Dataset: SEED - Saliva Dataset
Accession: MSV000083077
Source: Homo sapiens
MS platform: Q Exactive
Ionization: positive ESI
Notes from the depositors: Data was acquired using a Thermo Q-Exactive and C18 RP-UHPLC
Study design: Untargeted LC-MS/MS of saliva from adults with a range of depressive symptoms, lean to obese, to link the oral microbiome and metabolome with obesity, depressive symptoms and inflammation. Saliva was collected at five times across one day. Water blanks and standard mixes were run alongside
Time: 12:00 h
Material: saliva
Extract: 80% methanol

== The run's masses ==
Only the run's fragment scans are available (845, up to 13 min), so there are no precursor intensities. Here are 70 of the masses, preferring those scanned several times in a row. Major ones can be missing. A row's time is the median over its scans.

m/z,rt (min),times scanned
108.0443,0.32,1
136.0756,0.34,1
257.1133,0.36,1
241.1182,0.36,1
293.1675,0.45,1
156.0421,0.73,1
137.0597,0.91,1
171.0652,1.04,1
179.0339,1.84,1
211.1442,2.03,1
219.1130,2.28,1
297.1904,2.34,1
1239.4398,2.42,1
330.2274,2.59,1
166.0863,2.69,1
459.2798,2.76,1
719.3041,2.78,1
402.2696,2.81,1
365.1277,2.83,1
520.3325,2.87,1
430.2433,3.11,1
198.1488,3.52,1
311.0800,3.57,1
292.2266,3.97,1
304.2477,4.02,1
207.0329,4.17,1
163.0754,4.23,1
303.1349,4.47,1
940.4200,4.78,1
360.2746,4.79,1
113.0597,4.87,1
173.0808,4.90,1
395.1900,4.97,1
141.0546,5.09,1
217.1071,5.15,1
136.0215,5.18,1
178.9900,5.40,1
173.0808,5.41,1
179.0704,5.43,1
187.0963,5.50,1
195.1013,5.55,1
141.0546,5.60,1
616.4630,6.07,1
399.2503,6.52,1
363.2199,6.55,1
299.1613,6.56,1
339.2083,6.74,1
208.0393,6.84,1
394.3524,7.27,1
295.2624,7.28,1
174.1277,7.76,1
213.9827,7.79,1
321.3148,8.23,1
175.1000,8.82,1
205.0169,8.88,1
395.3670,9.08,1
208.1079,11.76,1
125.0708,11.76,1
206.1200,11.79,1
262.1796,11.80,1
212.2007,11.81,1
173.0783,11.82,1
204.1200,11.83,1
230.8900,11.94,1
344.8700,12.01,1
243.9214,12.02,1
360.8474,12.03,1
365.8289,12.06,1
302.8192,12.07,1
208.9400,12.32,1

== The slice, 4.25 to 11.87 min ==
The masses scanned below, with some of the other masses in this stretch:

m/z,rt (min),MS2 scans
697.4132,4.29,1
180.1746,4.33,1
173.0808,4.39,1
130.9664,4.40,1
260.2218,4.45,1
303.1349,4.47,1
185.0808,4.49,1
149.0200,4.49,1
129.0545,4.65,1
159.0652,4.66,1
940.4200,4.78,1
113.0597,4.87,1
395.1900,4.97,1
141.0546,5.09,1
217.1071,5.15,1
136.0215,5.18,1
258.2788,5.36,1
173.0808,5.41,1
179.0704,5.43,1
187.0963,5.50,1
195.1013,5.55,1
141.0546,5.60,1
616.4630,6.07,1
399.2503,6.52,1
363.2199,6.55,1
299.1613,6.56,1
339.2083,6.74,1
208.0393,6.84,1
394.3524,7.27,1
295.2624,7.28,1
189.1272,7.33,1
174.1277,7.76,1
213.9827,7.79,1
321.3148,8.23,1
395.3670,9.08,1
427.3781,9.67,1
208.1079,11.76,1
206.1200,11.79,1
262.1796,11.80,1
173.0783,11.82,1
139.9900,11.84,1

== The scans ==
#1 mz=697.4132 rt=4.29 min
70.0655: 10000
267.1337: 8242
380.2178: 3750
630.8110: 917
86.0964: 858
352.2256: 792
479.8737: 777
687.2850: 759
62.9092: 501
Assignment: By mass alone: 86.0964 C5H12N+, 70.0655 C4H8N+. Commonly read as 70.0655 (proline immonium), though other structures fit.

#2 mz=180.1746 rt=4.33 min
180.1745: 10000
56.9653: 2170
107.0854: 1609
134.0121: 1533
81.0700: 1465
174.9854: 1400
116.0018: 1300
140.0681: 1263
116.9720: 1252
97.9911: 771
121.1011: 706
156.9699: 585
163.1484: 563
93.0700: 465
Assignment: Ion formula C12H22N+; adduct and structure open. May be an in-source fragment.

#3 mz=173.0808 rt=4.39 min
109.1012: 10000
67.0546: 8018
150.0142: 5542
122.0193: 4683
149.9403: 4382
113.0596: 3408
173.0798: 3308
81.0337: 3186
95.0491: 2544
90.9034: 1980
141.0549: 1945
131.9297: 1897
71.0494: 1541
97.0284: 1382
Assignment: Ion C8H13O4+, likely [M+H]+ of C8H12O4; structure open.

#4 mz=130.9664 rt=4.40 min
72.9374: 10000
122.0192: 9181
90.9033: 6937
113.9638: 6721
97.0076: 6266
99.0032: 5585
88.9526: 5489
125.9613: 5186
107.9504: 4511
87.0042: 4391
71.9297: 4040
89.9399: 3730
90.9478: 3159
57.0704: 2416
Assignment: Probably not a sample metabolite as such: iron adduct ion, FeC2H5NO2+.

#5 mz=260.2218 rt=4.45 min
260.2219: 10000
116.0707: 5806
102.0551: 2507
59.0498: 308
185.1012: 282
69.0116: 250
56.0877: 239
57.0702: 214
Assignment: Ion C14H30NO3+, likely [M+H]+ of C14H29NO3; structure open.
Peak formulas, by exact mass: 59.0498 C3H7O+; 102.0551 C4H8NO2+; 116.0707 C5H10NO2+; 260.2219 precursor

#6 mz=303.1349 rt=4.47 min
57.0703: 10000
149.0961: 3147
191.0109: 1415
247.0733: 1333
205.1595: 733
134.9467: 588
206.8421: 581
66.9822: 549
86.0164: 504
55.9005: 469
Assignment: Best ion formula, uncertain: C14H24O5P+.
Peak formulas, by exact mass: 57.0703 C4H9+; 149.0961 C10H13O+; 191.0109 C6H8O5P+; 205.1595 C14H21O+ (H3PO4 lost); 247.0733 C10H16O5P+ (C4H8 lost)
Chance of each structure for C14H23O5P [M+H]+: (3,5-ditert-butyl-4-hydroxyphenyl) dihydrogen phosphate, CC(C)(C)c1cc(OP(=O)(O)O)cc(C(C)(C)C)c1O 0.19; CC(C)(C)c1cc(OP(=O)(O)O)c(C(C)(C)C)cc1O (in silico) 0.04; none of these 0.77

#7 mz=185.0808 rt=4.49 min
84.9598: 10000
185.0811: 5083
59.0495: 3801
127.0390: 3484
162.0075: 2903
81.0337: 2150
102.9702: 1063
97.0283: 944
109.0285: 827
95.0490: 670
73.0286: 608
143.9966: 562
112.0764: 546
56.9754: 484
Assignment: Ion formula C9H13O4+; adduct and structure open.

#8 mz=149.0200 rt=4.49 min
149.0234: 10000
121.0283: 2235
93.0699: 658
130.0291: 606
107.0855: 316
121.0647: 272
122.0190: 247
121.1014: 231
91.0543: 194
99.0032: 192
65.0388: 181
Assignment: By mass alone: 65.0388 C5H5+.

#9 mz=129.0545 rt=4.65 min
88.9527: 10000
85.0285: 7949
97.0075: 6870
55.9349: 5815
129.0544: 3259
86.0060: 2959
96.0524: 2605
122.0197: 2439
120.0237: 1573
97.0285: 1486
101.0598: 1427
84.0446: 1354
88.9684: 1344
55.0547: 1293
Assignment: Precursor loses CO to 101.0598, CH4O to 97.0285, C2H2O3 to 55.0547. By mass alone: 101.0598 C5H9O2+, 97.0285 C5H5O2+, 85.0285 C4H5O2+, 84.0446 C4H6NO+, 55.0547 C4H7+.

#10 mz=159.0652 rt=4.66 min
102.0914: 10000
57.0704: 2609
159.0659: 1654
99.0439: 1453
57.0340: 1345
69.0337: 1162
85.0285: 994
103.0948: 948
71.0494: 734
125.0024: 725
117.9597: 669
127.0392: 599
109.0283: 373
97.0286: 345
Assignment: Ion formula C7H11O4+; adduct and structure open. This scan alone may not settle the call.

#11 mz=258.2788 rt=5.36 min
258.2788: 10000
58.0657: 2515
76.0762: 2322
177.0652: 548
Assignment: Ion formula C16H36NO+; adduct and structure open.
Peak formulas, by exact mass: 58.0657 C3H8N+; 76.0762 C3H10NO+; 258.2788 precursor
Chance of each structure for C16H35NO [M+H]+: 1-(tridecan-7-ylamino)propan-2-ol, CCCCCCC(CCCCCC)NCC(C)O 0.08; N,N-dimethyl-1-tridecoxymethanamine, CCCCCCCCCCCCCOCN(C)C 0.04; none of these 0.88

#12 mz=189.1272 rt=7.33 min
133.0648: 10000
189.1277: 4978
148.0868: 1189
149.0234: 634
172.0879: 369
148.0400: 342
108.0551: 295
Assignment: Ion formula C13H17O+; adduct and structure open.
Peak formulas, by exact mass: 133.0648 C9H9O+ (C4H8 lost); 189.1277 precursor

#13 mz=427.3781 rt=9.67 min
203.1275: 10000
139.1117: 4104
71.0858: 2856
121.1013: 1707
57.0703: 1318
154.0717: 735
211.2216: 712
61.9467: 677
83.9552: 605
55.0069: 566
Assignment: Ion C26H51O4+, likely [M+H]+ of C26H50O4; structure open.
Peak formulas, by exact mass: 57.0703 C4H9+; 71.0858 C5H11+; 121.1013 C9H13+; 139.1117 C9H15O+; 203.1275 C10H19O4+

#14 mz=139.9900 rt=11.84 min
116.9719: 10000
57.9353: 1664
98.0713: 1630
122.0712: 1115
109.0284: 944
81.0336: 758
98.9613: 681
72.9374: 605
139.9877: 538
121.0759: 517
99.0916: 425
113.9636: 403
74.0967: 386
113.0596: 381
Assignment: No confident match or formula.

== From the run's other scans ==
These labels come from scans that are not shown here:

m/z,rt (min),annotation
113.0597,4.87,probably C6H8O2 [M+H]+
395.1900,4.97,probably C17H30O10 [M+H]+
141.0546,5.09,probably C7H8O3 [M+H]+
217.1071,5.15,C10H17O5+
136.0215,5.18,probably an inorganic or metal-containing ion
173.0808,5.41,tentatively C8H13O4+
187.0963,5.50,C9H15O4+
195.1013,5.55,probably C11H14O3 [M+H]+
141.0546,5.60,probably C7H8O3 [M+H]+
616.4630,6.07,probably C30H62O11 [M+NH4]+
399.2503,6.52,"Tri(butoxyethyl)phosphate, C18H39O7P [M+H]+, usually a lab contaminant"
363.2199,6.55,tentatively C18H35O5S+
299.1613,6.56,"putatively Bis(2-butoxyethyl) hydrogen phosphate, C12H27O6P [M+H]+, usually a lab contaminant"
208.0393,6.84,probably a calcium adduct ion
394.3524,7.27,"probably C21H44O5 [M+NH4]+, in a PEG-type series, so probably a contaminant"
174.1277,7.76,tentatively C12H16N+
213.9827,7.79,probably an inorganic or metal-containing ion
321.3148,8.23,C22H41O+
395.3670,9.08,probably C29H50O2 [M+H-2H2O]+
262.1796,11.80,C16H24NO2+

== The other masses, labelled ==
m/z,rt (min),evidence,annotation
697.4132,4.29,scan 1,not assigned
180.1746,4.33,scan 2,probably C12H22N+
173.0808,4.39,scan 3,probably C8H12O4 [M+H]+
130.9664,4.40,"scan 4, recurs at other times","probably an iron adduct ion (perhaps background, or a peak's tail)"
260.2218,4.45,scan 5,probably C14H29NO3 [M+H]+
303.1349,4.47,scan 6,tentatively C14H24O5P+
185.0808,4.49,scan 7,probably C9H13O4+
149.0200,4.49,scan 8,not assigned
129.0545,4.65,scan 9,not assigned
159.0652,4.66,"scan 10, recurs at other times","probably C7H11O4+ (perhaps background, or a peak's tail)"
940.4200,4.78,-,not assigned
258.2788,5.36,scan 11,C16H36NO+
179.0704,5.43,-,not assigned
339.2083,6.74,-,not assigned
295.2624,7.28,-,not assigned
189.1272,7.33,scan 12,C13H17O+
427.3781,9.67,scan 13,probably C26H50O4 [M+H]+
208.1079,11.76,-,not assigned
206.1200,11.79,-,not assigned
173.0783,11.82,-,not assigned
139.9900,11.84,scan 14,not assigned